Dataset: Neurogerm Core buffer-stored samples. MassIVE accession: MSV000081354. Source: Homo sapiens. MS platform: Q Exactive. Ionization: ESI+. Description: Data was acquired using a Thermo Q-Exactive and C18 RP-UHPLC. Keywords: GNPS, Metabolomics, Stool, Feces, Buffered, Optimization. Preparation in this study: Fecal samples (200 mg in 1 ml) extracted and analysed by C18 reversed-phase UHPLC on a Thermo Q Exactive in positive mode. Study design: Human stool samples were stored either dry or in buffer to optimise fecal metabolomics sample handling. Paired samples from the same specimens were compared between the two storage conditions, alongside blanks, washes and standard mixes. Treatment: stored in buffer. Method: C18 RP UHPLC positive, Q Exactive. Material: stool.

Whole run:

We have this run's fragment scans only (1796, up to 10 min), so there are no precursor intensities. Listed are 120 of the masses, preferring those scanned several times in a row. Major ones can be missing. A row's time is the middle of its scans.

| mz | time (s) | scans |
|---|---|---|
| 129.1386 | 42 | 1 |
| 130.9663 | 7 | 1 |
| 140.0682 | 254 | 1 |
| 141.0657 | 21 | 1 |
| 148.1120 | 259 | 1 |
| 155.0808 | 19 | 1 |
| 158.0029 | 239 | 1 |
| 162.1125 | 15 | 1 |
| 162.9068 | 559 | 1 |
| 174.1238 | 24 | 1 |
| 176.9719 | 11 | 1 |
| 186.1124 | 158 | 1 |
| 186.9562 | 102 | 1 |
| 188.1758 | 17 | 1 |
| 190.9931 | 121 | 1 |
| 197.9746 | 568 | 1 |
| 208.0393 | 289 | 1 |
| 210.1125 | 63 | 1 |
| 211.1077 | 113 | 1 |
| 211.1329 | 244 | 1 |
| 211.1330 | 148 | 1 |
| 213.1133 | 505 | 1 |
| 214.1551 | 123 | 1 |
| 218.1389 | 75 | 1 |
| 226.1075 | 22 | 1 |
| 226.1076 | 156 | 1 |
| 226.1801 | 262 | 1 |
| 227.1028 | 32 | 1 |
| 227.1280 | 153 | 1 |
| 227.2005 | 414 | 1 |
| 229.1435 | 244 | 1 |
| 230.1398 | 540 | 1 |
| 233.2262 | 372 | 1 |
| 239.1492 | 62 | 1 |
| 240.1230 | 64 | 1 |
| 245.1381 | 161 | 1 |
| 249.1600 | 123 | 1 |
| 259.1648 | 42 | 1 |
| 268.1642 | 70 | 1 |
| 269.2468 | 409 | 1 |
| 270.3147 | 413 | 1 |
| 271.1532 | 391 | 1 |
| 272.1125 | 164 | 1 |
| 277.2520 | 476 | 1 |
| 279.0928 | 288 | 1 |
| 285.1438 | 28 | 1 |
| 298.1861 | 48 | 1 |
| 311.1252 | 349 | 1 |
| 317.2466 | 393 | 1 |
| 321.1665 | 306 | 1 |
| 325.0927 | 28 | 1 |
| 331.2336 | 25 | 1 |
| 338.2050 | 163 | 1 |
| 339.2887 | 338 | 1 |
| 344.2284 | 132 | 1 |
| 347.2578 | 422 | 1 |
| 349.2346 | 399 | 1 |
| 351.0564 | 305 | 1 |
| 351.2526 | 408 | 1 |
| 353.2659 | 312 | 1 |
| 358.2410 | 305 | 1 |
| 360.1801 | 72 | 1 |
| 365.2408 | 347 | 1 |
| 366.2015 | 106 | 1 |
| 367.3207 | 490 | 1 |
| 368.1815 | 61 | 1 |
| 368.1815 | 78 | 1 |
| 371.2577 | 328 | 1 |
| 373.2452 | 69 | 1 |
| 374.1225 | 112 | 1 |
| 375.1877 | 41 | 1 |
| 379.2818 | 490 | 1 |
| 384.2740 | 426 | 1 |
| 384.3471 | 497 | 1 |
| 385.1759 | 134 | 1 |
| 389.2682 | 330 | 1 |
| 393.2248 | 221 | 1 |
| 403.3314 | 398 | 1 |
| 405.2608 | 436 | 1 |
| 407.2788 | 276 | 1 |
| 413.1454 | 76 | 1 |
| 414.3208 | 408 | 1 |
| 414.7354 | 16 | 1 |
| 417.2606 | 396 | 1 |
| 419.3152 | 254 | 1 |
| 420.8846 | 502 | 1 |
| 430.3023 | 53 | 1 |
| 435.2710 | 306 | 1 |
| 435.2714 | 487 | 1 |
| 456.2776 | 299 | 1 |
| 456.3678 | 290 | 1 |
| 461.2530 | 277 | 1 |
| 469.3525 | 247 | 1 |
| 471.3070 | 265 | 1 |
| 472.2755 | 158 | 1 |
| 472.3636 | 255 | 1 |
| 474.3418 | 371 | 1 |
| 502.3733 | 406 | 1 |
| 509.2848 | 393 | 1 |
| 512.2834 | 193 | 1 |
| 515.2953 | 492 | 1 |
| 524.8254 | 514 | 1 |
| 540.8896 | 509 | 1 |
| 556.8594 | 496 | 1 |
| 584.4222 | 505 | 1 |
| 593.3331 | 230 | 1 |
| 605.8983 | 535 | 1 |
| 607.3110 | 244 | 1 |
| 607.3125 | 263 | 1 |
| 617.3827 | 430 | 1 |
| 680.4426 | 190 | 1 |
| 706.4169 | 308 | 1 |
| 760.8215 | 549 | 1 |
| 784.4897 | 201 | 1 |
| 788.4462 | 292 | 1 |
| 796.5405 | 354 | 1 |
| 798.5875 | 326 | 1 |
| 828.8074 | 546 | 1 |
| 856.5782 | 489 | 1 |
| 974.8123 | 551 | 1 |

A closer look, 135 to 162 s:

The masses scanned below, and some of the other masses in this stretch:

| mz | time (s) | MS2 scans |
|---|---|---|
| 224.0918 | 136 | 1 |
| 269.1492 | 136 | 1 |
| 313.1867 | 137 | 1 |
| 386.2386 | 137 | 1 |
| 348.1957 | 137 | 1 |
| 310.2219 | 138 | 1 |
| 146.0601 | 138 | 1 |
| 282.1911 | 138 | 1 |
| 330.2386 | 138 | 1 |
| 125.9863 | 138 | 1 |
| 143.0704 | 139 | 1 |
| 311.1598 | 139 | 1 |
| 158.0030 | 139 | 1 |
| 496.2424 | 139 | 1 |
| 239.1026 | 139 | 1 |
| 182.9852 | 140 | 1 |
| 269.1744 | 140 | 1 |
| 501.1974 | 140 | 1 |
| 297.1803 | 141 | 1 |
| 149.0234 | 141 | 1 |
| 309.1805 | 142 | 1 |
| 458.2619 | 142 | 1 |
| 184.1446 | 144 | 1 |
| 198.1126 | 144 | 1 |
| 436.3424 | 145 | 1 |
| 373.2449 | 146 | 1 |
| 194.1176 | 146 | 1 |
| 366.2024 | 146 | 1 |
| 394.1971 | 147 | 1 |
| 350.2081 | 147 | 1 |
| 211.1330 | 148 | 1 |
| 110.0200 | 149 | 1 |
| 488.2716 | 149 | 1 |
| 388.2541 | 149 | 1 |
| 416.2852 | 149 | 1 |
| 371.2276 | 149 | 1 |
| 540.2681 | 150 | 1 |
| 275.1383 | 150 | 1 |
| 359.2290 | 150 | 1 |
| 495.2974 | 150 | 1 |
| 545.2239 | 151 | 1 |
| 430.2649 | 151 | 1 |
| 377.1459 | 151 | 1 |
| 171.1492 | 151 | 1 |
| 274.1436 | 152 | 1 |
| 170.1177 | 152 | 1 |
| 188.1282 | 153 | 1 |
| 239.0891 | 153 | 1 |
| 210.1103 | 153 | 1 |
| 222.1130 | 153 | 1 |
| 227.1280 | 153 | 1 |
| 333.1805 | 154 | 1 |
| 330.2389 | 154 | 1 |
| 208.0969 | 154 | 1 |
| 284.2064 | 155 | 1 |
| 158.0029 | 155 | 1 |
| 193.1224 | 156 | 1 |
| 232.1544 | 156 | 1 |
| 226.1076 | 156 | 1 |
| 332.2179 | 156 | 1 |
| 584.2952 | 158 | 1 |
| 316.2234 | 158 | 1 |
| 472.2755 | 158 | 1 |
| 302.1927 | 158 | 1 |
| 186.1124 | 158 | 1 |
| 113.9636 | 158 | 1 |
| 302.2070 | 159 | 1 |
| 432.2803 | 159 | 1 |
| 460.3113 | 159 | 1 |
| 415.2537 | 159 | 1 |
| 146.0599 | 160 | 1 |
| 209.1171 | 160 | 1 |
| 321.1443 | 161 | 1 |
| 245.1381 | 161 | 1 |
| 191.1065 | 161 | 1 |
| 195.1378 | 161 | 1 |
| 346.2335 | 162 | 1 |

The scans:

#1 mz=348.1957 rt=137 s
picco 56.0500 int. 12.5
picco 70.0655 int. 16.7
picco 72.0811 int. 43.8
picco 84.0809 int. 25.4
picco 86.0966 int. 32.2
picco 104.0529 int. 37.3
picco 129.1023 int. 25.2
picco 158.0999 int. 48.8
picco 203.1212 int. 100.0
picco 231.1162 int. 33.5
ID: [M+H]+ of C15H29N3O4S; a weak lead is Met-Val-Val, CSCCC(N)C(=O)NC(C(=O)NC(C(=O)O)C(C)C)C(C)C or something close to it.
Peaks:
  56.0500 C3H6N+
  70.0655 C4H8N+
  72.0811 C4H10N+
  84.0809 C5H10N+
  86.0966 C5H12N+
  104.0529 C4H10NS+
  129.1023 C6H13N2O+
  158.0999 C8H16NS+
  203.1212 C9H19N2OS+
  231.1162 C10H19N2O2S+

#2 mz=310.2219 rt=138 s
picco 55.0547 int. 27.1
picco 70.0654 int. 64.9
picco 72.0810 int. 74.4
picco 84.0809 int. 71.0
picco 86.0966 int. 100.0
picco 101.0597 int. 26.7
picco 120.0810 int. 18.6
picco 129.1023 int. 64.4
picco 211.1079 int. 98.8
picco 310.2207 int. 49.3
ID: Small ions: 129.1023 C6H13N2O+, 120.0810 C8H10N+, 86.0966 C5H12N+, 84.0809 C5H10N+, 72.0810 C4H10N+, 70.0654 C4H8N+, 55.0547 C4H7+. Commonly read as 120.0810 (phenylalanine immonium), 86.0966 (leucine or isoleucine immonium), 84.0809 (lysine or pipecolate immonium), though other structures fit.

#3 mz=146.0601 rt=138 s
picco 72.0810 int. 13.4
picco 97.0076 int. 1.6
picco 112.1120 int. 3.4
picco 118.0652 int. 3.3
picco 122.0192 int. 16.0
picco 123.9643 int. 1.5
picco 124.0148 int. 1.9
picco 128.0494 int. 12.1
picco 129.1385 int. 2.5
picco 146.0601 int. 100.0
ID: The ion is C9H8NO+.

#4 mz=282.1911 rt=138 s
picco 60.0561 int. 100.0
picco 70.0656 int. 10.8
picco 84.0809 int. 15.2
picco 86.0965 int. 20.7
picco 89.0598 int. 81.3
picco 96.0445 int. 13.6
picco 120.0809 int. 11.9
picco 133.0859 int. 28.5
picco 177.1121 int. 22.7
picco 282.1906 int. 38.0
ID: The ion is C12H28NO6+. This scan alone may not settle the call.
Peaks:
  89.0598 C4H9O2+
  133.0859 C6H13O3+
  177.1121 C8H17O4+
  282.1906 C12H28NO6+ (precursor)

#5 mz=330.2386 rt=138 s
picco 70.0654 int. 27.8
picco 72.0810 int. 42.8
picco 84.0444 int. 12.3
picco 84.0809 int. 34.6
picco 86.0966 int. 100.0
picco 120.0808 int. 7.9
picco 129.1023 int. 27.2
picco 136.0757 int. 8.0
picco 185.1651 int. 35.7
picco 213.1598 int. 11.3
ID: C16H32N3O4+; most likely C16H31N3O4 as [M+H]+. No structure assigned.
Structure candidates for C16H31N3O4 [M+H]+, most likely first:
  Leu-Val-Val, CC(C)CC(N)C(=O)NC(C(=O)NC(C(=O)O)C(C)C)C(C)C 11%
  Ile-Val-Val, CCC(C)C(N)C(=O)NC(C(=O)NC(C(=O)O)C(C)C)C(C)C 5%
  Val-Ile-Val, CCC(C)C(NC(=O)C(N)C(C)C)C(=O)NC(C(=O)O)C(C)C 5%
  Val-Leu-Val, CC(C)CC(NC(=O)C(N)C(C)C)C(=O)NC(C(=O)O)C(C)C 3%
  other 76%
Peaks:
  70.0654 C4H8N+
  72.0810 C4H10N+
  84.0444 C4H6NO+
  84.0809 C5H10N+
  86.0966 C5H12N+
  120.0808 C8H10N+
  129.1023 C6H13N2O+
  136.0757 C8H10NO+
  185.1651 C10H21N2O+
  213.1598 C11H21N2O2+

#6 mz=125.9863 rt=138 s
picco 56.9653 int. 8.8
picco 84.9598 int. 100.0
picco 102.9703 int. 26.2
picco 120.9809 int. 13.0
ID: Probably not a sample metabolite as such: calcium adduct ion, CaC3H4NO2+.

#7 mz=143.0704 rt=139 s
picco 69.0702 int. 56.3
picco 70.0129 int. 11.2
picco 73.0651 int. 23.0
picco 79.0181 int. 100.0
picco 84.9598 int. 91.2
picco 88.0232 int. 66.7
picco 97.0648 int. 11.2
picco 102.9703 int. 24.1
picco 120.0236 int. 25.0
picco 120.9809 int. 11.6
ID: Best ion formula, uncertain: C7H11O3+. May be an in-source fragment. Much of the strong signal is not assigned to this ion.

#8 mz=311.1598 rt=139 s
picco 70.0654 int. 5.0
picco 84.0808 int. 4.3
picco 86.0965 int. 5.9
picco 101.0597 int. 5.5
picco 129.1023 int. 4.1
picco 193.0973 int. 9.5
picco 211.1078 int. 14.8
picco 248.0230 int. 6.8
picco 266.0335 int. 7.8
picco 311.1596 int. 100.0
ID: Best ion formula, uncertain: C15H23N2O5+. The call may need more than this one scan.
Peaks:
  70.0654 C4H8N+
  84.0808 C5H10N+
  86.0965 C5H12N+
  101.0597 C5H9O2+
  129.1023 C6H13N2O+
  193.0973 C10H13N2O2+
  211.1078 C10H15N2O3+
  311.1596 C15H23N2O5+ (precursor)

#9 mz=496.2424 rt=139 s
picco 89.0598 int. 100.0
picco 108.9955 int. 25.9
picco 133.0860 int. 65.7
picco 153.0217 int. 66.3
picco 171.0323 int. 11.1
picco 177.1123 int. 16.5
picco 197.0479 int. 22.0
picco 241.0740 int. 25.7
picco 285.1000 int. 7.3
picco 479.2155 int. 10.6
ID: Best ion formula, uncertain: C25H35N3NaO6+. This ion alone may not settle the call.
Peaks:
  197.0479 C12H7NO2+•
  479.2155 C25H32N2NaO6+

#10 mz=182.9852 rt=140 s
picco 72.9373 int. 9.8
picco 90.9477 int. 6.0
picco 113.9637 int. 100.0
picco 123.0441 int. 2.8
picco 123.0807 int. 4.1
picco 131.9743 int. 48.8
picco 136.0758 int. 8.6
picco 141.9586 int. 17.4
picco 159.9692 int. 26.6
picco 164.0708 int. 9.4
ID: Reads as inorganic or metal-containing ion.

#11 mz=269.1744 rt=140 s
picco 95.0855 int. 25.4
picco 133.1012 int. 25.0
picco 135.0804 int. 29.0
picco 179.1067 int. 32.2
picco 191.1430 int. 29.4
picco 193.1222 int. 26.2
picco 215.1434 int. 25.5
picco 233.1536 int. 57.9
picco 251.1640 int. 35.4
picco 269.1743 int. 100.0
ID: Precursor loses H2O to 251.1640, 2 H2O to 233.1536, 3 H2O to 215.1434. Small ions: 133.1012 C10H13+, 95.0855 C7H11+.

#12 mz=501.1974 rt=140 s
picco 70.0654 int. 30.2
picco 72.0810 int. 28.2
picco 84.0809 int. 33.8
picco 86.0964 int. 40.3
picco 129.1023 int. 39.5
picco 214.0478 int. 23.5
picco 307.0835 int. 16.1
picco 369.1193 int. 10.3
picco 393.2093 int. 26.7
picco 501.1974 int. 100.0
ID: Small ions: 86.0964 C5H12N+, 84.0809 C5H10N+, 72.0810 C4H10N+, 70.0654 C4H8N+. Commonly read as 86.0964 (leucine or isoleucine immonium), 84.0809 (lysine or pipecolate immonium), 70.0654 (proline immonium), though other structures fit. Tentative formulas, best first: C24H29N4O8+, score 0.12.

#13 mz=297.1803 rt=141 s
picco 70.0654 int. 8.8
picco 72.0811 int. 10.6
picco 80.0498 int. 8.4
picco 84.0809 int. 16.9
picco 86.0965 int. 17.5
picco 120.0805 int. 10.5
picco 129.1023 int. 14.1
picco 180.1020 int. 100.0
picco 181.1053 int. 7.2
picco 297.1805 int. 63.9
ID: Best ion formula, uncertain: C15H25N2O4+. The call may need more than this one scan.
Peaks:
  70.0654 C4H8N+
  72.0811 C4H10N+
  80.0498 C5H6N+
  84.0809 C5H10N+
  86.0965 C5H12N+
  120.0805 C8H10N+
  129.1023 C6H13N2O+
  180.1020 C10H14NO2+
  297.1805 C15H25N2O4+ (precursor)

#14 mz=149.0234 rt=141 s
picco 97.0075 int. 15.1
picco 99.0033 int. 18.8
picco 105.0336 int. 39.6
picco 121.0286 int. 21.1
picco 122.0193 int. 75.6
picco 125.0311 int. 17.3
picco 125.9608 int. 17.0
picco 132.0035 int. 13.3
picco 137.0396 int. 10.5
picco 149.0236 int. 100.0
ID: Best ion formula, uncertain: C8H5O3+. This scan alone may not settle the call.

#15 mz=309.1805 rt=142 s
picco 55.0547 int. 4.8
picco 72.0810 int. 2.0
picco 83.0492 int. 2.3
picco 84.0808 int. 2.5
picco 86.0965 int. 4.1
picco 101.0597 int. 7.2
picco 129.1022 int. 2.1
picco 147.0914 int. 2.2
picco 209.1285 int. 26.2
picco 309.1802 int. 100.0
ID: Best ion formula, uncertain: C16H25N2O4+. May be an in-source fragment.
Peaks:
  55.0547 C4H7+
  72.0810 C4H10N+
  83.0492 C5H7O+
  84.0808 C5H10N+
  86.0965 C5H12N+
  101.0597 C5H9O2+
  129.1022 C6H13N2O+
  147.0914 C9H11N2+
  209.1285 C11H17N2O2+
  309.1802 C16H25N2O4+ (precursor)

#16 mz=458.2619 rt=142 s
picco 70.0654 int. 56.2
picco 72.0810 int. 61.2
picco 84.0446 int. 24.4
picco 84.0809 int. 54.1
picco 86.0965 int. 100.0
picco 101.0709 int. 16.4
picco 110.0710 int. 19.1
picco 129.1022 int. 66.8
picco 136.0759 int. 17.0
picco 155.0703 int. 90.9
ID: Best ion formula, uncertain: C20H36N5O7+. This ion alone may not settle the call.
Peaks:
  70.0654 C4H8N+
  72.0810 C4H10N+
  84.0446 C4H6NO+
  84.0809 C5H10N+
  86.0965 C5H12N+
  101.0709 C4H9N2O+
  110.0710 C5H8N3+
  129.1022 C6H13N2O+
  136.0759 C8H10NO+
  155.0703 C8H11O3+

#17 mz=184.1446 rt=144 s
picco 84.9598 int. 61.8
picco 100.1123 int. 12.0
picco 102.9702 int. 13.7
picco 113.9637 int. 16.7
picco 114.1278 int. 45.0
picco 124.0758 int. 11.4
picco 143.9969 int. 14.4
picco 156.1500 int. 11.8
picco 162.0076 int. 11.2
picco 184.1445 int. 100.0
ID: Best ion formula, uncertain: C9H18N3O+.

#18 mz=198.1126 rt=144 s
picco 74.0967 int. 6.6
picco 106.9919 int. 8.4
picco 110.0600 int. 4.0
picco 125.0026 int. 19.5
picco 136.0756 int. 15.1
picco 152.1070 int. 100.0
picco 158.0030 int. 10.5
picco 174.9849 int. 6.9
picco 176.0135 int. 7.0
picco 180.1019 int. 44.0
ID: C10H16NO3+; most likely C10H15NO3 as [M+H]+. No structure assigned.
Peaks:
  74.0967 C4H12N+
  110.0600 C6H8NO+
  136.0756 C8H10NO+
  152.1070 C9H14NO+
  180.1019 C10H14NO2+

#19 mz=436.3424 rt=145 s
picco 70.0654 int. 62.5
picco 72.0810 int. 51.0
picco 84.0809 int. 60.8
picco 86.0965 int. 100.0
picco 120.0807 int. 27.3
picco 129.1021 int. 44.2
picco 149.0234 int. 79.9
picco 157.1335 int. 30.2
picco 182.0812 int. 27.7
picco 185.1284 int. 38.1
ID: Best ion formula, uncertain: C26H46NO4+. This scan alone may not settle the call.
Peaks:
  149.0234 C8H5O3+
  182.0812 C9H12NO3+

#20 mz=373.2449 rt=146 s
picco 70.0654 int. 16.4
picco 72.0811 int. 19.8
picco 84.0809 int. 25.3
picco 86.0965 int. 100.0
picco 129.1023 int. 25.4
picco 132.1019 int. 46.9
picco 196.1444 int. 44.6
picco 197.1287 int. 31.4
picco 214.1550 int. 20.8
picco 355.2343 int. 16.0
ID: C17H33N4O5+; most likely C17H32N4O5 as [M+H]+. No structure assigned.
Structure candidates for C17H32N4O5 [M+H]+, most likely first:
  Gln-Ile-Leu, CCC(C)C(NC(=O)C(N)CCC(N)=O)C(=O)NC(CC(C)C)C(=O)O 8%
  Gln-Leu-Ile, CCC(C)C(NC(=O)C(CC(C)C)NC(=O)C(N)CCC(N)=O)C(=O)O 5%
  Gln-Leu-Leu, CC(C)CC(NC(=O)C(CC(C)C)NC(=O)C(N)CCC(N)=O)C(=O)O 5%
  other 82%
Peaks:
  70.0654 C4H8N+
  72.0811 C4H10N+
  84.0809 C5H10N+
  86.0965 C5H12N+
  129.1023 C6H13N2O+
  132.1019 C6H14NO2+
  196.1444 C10H18N3O+
  197.1287 C10H17N2O2+
  214.1550 C10H20N3O2+
  355.2343 C17H31N4O4+

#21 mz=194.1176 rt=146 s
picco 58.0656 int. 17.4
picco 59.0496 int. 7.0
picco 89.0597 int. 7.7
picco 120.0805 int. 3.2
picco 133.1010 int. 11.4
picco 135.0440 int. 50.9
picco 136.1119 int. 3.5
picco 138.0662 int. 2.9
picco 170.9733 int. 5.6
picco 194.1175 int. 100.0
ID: Best ion formula, uncertain: C11H16NO2+.
Structure candidates for C11H16NO2 [M]+, most likely first:
  (3-carboxyphenyl)methyl-trimethylazanium, C[N+](C)(C)Cc1cccc(C(=O)O)c1 40%
  (4-carboxyphenyl)methyl-trimethylazanium, C[N+](C)(C)Cc1ccc(C(=O)O)cc1 5%
  other 55%
Peaks:
  58.0656 C3H8N+
  59.0496 C3H7O+
  120.0805 C8H10N+
  133.1010 C10H13+
  135.0440 C8H7O2+
  136.1119 C9H14N+
  194.1175 C11H16NO2+ (precursor)

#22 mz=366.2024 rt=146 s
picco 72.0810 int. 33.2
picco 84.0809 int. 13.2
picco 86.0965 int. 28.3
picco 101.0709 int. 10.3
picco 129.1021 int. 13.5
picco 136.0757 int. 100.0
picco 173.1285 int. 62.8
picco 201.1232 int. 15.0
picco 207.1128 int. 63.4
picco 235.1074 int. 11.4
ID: [M+H]+ of C18H27N3O5; a weak lead is Thr-Val-Phe, CC(C)C(NC(=O)C(N)C(C)O)C(=O)NC(Cc1ccccc1)C(=O)O or something close to it.
Peaks:
  72.0810 C4H10N+
  84.0809 C5H10N+
  86.0965 C5H12N+
  101.0709 C4H9N2O+
  129.1021 C6H13N2O+
  136.0757 C8H10NO+
  173.1285 C8H17N2O2+
  201.1232 C9H17N2O3+
  207.1128 C11H15N2O2+
  235.1074 C12H15N2O3+

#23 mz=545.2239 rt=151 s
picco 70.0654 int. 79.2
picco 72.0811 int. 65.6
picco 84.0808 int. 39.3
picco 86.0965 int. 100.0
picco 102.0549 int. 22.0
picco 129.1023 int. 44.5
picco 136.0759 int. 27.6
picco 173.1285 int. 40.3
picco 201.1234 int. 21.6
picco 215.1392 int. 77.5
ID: Small ions: 136.0759 C8H10NO+, 102.0549 C4H8NO2+, 86.0965 C5H12N+, 84.0808 C5H10N+, 72.0811 C4H10N+, 70.0654 C4H8N+. Commonly read as 136.0759 (tyrosine immonium), 86.0965 (leucine or isoleucine immonium), 84.0808 (lysine or pipecolate immonium), though other structures fit.

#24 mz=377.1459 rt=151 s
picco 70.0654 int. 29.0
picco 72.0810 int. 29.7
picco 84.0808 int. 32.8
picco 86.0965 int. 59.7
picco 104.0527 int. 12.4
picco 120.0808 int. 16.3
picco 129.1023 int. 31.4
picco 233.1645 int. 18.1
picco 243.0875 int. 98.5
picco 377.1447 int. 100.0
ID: Likely Riboflavin, Cc1cc2nc3c(=O)[nH]c(=O)nc-3n(CC(O)C(O)C(O)CO)c2cc1C (C17H20N4O6, [M+H]+). Likely class: Pteridines and derivatives.
Structure candidates for C17H20N4O6 [M+H]+, most likely first:
  Riboflavin, Cc1cc2nc3c(=O)[nH]c(=O)nc-3n(CC(O)C(O)C(O)CO)c2cc1C 86%
  other 14%
Peaks:
  70.0654 C4H8N+
  72.0810 C4H10N+
  84.0808 C5H10N+
  86.0965 C5H12N+
  120.0808 C8H10N+
  129.1023 C6H13N2O+
  233.1645 C14H21N2O+
  377.1447 C17H21N4O6+ (precursor)

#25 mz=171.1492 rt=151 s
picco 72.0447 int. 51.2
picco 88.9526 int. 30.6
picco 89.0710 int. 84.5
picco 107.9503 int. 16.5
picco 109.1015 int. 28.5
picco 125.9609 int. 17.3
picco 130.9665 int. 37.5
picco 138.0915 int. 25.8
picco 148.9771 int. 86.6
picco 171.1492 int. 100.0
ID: The ion is C9H19N2O+.
Peaks:
  72.0447 C3H6NO+
  89.0710 C3H9N2O+
  109.1015 C8H13+
  171.1492 C9H19N2O+ (precursor)

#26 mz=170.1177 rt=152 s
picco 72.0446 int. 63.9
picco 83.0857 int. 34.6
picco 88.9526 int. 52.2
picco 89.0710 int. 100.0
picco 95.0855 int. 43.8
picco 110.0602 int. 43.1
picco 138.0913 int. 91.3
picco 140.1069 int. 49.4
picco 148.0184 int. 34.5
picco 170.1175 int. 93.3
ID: Best ion formula, uncertain: C9H16NO2+.
Peaks:
  72.0446 C3H6NO+
  83.0857 C6H11+
  95.0855 C7H11+
  110.0602 C6H8NO+
  138.0913 C8H12NO+
  140.1069 C8H14NO+
  170.1175 C9H16NO2+ (precursor)

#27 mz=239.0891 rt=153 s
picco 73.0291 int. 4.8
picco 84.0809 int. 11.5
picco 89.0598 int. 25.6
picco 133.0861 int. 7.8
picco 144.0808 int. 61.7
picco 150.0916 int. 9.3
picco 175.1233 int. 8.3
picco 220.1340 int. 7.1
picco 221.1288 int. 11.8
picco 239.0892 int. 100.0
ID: Small ions: 144.0808 C10H10N+, 133.0861 C6H13O3+, 89.0598 C4H9O2+, 84.0809 C5H10N+, 73.0291 C3H5O2+. Commonly read as 89.0598 (polyethylene glycol unit), 84.0809 (lysine or pipecolate immonium), though other structures fit.

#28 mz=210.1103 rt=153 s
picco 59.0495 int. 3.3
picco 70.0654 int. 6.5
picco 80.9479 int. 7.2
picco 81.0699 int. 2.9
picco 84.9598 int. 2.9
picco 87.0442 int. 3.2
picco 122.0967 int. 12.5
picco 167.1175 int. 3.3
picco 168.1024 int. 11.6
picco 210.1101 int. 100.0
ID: Small ions: 87.0442 C4H7O2+, 81.0699 C6H9+, 70.0654 C4H8N+, 59.0495 C3H7O+. Commonly read as 70.0654 (proline immonium), though other structures fit.

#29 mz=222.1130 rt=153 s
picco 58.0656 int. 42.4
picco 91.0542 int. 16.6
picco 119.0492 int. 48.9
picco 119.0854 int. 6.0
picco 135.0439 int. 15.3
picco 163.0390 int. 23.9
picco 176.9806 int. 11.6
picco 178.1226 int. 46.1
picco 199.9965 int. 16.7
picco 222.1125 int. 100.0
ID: Best ion formula, uncertain: C12H16NO3+.
Peaks:
  58.0656 C3H8N+
  91.0542 C7H7+
  119.0492 C8H7O+
  119.0854 C9H11+
  135.0439 C8H7O2+
  163.0390 C9H7O3+
  178.1226 C11H16NO+
  222.1125 C12H16NO3+ (precursor)

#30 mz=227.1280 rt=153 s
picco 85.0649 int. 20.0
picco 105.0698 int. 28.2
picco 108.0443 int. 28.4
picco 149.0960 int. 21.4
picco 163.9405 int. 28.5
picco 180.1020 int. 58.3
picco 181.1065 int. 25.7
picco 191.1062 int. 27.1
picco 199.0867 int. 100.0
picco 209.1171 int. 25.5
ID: Precursor loses H2O to 209.1171, 2 H2O to 191.1062. Small ions: 105.0698 C8H9+, 85.0649 C5H9O+.

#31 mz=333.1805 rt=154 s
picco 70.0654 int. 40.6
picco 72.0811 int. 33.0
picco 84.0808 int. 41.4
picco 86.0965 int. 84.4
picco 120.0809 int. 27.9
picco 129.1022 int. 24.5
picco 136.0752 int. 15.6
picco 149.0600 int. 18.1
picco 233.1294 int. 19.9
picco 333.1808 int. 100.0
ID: C18H25N2O4+; most likely C18H24N2O4 as [M+H]+. No structure assigned.
Peaks:
  70.0654 C4H8N+
  72.0811 C4H10N+
  84.0808 C5H10N+
  86.0965 C5H12N+
  120.0809 C8H10N+
  129.1022 C6H13N2O+
  136.0752 C8H10NO+
  149.0600 C9H9O2+
  233.1294 C13H17N2O2+
  333.1808 C18H25N2O4+ (precursor)

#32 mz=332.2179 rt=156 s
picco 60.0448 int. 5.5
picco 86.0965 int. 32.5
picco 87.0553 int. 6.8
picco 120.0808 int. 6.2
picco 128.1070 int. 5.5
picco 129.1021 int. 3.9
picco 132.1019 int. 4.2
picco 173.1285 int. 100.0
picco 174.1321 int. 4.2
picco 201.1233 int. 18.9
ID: C15H30N3O5+; most likely C15H29N3O5 as [M+H]+. No structure assigned.
Structure candidates for C15H29N3O5 [M+H]+, most likely first:
  Ser-Ile-Ile, CCC(C)C(NC(=O)C(NC(=O)C(N)CO)C(C)CC)C(=O)O 16%
  Ser-Ile-Leu, CCC(C)C(NC(=O)C(N)CO)C(=O)NC(CC(C)C)C(=O)O 10%
  Ser-Leu-Leu, CC(C)CC(NC(=O)C(CC(C)C)NC(=O)C(N)CO)C(=O)O 4%
  Ser-Leu-Ile, CCC(C)C(NC(=O)C(CC(C)C)NC(=O)C(N)CO)C(=O)O 4%
  other 66%
Peaks:
  60.0448 C2H6NO+
  86.0965 C5H12N+
  87.0553 C3H7N2O+
  120.0808 C8H10N+
  128.1070 C7H14NO+
  132.1019 C6H14NO2+
  173.1285 C8H17N2O2+
  201.1233 C9H17N2O3+

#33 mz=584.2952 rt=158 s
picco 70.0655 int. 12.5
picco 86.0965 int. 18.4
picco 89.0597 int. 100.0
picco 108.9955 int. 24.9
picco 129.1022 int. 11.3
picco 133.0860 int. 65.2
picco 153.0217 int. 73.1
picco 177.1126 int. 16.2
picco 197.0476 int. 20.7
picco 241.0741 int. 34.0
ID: Small ions: 133.0860 C6H13O3+, 89.0597 C4H9O2+, 86.0965 C5H12N+, 70.0655 C4H8N+. Commonly read as 133.0860 (polyethylene glycol unit), 89.0597 (polyethylene glycol unit), 86.0965 (leucine or isoleucine immonium), though other structures fit.

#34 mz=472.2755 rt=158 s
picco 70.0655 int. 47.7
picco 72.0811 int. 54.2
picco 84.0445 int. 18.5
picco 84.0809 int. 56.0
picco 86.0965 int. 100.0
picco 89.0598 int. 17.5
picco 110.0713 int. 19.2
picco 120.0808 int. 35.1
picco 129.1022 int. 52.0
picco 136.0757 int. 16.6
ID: The ion is C20H42NO11+. This scan alone may not settle the call.
Peaks:
  89.0598 C4H9O2+

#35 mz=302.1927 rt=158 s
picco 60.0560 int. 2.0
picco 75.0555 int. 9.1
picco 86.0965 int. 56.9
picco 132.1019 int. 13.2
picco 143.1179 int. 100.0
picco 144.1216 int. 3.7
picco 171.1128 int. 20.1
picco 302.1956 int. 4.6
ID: Small ions: 86.0965 C5H12N+, 75.0555 C2H7N2O+. Commonly read as 86.0965 (leucine or isoleucine immonium), though other structures fit.

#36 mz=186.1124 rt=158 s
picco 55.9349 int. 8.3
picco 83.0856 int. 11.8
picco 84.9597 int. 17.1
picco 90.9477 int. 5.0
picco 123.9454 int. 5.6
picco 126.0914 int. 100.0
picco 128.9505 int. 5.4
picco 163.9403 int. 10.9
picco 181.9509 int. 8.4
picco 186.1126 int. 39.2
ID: C9H16NO3+; most likely C9H15NO3 as [M+H]+. No structure assigned. This scan alone may not settle the call.
Peaks:
  83.0856 C6H11+
  126.0914 C7H12NO+
  186.1126 C9H16NO3+ (precursor)

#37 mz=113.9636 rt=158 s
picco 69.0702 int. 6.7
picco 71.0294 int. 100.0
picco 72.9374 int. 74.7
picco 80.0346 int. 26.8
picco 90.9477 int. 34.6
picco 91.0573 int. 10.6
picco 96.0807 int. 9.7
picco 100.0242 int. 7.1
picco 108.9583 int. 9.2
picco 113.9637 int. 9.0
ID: Probably not a sample metabolite as such: iron adduct ion, FeC2H4NO+.

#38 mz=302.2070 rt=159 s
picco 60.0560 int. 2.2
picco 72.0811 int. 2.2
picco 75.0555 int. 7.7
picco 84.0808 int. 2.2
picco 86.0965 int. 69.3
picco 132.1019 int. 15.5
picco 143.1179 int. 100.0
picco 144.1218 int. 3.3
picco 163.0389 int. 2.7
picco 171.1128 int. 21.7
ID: C14H28N3O4+; most likely C14H27N3O4 as [M+H]+. No structure assigned.
Structure candidates for C14H27N3O4 [M+H]+, most likely first:
  Gly-Ile-Ile, CCC(C)C(NC(=O)C(NC(=O)CN)C(C)CC)C(=O)O 17%
  Gly-Leu-Ile, CCC(C)C(NC(=O)C(CC(C)C)NC(=O)CN)C(=O)O 5%
  Gly-Ile-Leu, CCC(C)C(NC(=O)CN)C(=O)NC(CC(C)C)C(=O)O 4%
  other 74%
Peaks:
  75.0555 C2H7N2O+
  86.0965 C5H12N+
  132.1019 C6H14NO2+
  143.1179 C7H15N2O+
  171.1128 C8H15N2O2+

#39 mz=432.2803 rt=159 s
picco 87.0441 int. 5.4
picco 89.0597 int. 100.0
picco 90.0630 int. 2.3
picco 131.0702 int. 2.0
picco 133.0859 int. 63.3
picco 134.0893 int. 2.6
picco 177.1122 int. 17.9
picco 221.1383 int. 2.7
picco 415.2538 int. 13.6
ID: Likely Nonaethylene glycol, OCCOCCOCCOCCOCCOCCOCCOCCOCCO (C18H38O10, [M+NH4]+). Likely class: Organooxygen compounds.
Structure candidates for C18H38O10 [M+NH4]+, most likely first:
  Nonaethylene glycol, OCCOCCOCCOCCOCCOCCOCCOCCOCCO 88%
  other 12%
Peaks:
  87.0441 C4H7O2+
  89.0597 C4H9O2+ from *CCOCCO
  133.0859 C6H13O3+ from *CCOCCOCCO
  177.1122 C8H17O4+ from *CCOCCOCCOCCO
  415.2538 C18H39O10+

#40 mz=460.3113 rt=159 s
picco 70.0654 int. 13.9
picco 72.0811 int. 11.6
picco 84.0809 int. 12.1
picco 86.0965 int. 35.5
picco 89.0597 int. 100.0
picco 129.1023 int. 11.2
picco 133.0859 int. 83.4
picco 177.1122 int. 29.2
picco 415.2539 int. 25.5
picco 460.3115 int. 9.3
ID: Best ion formula, uncertain: C20H46NO10+.
Peaks:
  89.0597 C4H9O2+
  133.0859 C6H13O3+
  177.1122 C8H17O4+
  415.2539 C18H39O10+
  460.3115 C20H46NO10+ (precursor)

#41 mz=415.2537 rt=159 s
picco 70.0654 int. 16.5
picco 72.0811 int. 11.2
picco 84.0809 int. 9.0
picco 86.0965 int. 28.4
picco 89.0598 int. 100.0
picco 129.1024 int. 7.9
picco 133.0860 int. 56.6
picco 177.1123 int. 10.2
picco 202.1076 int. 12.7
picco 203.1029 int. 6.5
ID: Appears at about the same time as scan 39, and the two masses fit one molecule, C18H38O10, as [M+NH4]+ there and [M+H]+ here. Without that clue: Small ions: 129.1024 C6H13N2O+, 89.0598 C4H9O2+, 86.0965 C5H12N+, 84.0809 C5H10N+, 72.0811 C4H10N+, 70.0654 C4H8N+. Commonly read as 89.0598 (polyethylene glycol unit), 86.0965 (leucine or isoleucine immonium), 70.0654 (proline immonium), though other structures fit.

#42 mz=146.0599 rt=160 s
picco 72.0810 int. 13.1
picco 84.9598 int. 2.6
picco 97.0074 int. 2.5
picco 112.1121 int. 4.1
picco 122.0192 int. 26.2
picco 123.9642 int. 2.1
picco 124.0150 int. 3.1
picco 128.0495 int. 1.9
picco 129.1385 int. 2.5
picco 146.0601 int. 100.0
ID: The ion is C9H8NO+.

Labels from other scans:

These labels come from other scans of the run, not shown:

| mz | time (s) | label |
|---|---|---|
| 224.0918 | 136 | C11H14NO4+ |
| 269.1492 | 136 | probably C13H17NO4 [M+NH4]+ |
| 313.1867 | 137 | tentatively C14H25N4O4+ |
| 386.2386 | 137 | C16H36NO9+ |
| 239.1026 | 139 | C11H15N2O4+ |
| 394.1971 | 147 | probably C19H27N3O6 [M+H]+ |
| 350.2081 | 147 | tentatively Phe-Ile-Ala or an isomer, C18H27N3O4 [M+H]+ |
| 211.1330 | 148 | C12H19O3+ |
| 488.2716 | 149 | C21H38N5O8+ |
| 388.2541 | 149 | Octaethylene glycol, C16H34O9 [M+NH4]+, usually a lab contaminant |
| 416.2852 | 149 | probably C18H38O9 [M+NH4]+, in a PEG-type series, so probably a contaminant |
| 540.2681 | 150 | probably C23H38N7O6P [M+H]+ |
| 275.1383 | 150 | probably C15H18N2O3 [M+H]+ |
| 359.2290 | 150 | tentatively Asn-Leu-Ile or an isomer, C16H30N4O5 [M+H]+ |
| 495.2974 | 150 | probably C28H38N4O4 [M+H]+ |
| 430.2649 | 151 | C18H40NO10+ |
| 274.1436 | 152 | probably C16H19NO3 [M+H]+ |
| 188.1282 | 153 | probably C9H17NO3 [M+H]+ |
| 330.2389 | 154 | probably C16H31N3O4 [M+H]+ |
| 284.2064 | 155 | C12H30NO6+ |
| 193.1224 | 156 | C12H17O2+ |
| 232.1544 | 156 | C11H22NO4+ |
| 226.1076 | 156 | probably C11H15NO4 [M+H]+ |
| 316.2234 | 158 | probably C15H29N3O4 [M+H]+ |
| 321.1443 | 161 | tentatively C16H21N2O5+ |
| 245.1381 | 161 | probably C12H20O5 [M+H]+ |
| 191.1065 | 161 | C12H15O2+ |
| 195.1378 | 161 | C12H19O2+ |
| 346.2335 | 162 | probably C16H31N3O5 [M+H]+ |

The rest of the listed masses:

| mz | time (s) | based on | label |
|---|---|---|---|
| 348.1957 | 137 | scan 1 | tentatively Met-Val-Val or an isomer, C15H29N3O4S [M+H]+ |
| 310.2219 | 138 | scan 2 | no label |
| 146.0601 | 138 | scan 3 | probably C9H8NO+ |
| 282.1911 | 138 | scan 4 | probably C12H28NO6+ |
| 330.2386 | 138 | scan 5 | probably C16H31N3O4 [M+H]+ |
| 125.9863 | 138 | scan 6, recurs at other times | probably a calcium adduct ion (perhaps background, or a peak's tail) |
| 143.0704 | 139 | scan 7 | tentatively C7H11O3+ (the spectrum may be mixed) |
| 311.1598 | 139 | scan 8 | tentatively C15H23N2O5+ |
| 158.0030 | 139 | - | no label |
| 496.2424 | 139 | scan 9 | tentatively C25H35N3NaO6+ |
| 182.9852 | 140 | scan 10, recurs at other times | probably an inorganic or metal-containing ion (perhaps background, or a peak's tail) |
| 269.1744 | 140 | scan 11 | no label |
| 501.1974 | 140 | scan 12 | no label |
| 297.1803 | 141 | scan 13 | tentatively C15H25N2O4+ |
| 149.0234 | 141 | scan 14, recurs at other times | tentatively C8H5O3+ (perhaps background, or a peak's tail) |
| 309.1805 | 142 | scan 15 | tentatively C16H25N2O4+ |
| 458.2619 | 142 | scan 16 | tentatively C20H36N5O7+ |
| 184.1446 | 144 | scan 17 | tentatively C9H18N3O+ |
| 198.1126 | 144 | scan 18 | probably C10H15NO3 [M+H]+ |
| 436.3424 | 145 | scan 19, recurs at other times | tentatively C26H46NO4+ (perhaps background, or a peak's tail) |
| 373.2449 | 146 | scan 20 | probably C17H32N4O5 [M+H]+ |
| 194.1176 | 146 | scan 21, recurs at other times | tentatively C11H16NO2+ (perhaps background, or a peak's tail) |
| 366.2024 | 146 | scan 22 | tentatively Thr-Val-Phe or an isomer, C18H27N3O5 [M+H]+ |
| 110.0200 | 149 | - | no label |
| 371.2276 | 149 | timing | probably [M+H]+ of the molecule that gives 388.2541 (Octaethylene glycol), usually a lab contaminant |
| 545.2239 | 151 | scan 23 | no label |
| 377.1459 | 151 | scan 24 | likely Riboflavin, C17H20N4O6 [M+H]+ |
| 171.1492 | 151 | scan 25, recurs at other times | C9H19N2O+ (perhaps background, or a peak's tail) |
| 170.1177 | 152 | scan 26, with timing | probably [M+H-H2O]+ of the molecule that gives 188.1282 (C9H17NO3) |
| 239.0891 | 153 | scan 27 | no label |
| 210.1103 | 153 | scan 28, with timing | probably [M+Na]+ of the molecule that gives 188.1282 (C9H17NO3) |
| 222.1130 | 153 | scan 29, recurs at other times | tentatively C12H16NO3+ (perhaps background, or a peak's tail) |
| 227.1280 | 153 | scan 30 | no label |
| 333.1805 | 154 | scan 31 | probably C18H24N2O4 [M+H]+ |
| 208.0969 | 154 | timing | probably [M+H-H2O]+ of the molecule that gives 226.1076 (C11H15NO4) |
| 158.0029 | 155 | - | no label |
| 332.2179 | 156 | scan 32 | probably C15H29N3O5 [M+H]+ |
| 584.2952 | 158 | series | likely a PEG-type polymer or detergent, one of a series 44.026 Da apart in neutral mass |
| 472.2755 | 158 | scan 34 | probably C20H42NO11+, in a PEG-type series, so probably a contaminant |
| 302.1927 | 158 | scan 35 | no label |
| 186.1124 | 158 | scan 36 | probably C9H15NO3 [M+H]+ |
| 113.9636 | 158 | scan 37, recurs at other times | probably an iron adduct ion (perhaps background, or a peak's tail) |
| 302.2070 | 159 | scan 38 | probably C14H27N3O4 [M+H]+ |
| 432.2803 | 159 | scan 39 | likely Nonaethylene glycol, C18H38O10 [M+NH4]+, usually a lab contaminant |
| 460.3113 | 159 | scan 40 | tentatively C20H46NO10+, in a PEG-type series, so probably a contaminant |
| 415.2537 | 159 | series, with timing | probably [M+H]+ of the molecule that gives 432.2803 (likely Nonaethylene glycol), usually a lab contaminant |
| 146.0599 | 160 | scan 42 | probably C9H8NO+ |
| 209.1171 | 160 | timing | probably [M+H-2H2O]+ of the molecule that gives 245.1381 (C12H20O5) |

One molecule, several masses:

- At 149 s, 2 masses probably come from one molecule, Octaethylene glycol (C16H34O9), usually a lab contaminant: 388.2541 [M+NH4]+ and 371.2276 [M+H]+.
- At 153 s, 3 masses probably come from one molecule, C9H17NO3: 188.1282 [M+H]+, 210.1103 [M+Na]+ and 170.1177 [M+H-H2O]+.
- At 156 s, 2 masses probably come from one molecule, C11H15NO4: 226.1076 [M+H]+ and 208.0969 [M+H-H2O]+.
- At 159 s, 2 masses probably come from one molecule, likely Nonaethylene glycol (C18H38O10), usually a lab contaminant: 432.2803 [M+NH4]+ and 415.2537 [M+H]+.
- At 161 s, 2 masses probably come from one molecule, C12H20O5: 245.1381 [M+H]+ and 209.1171 [M+H-2H2O]+.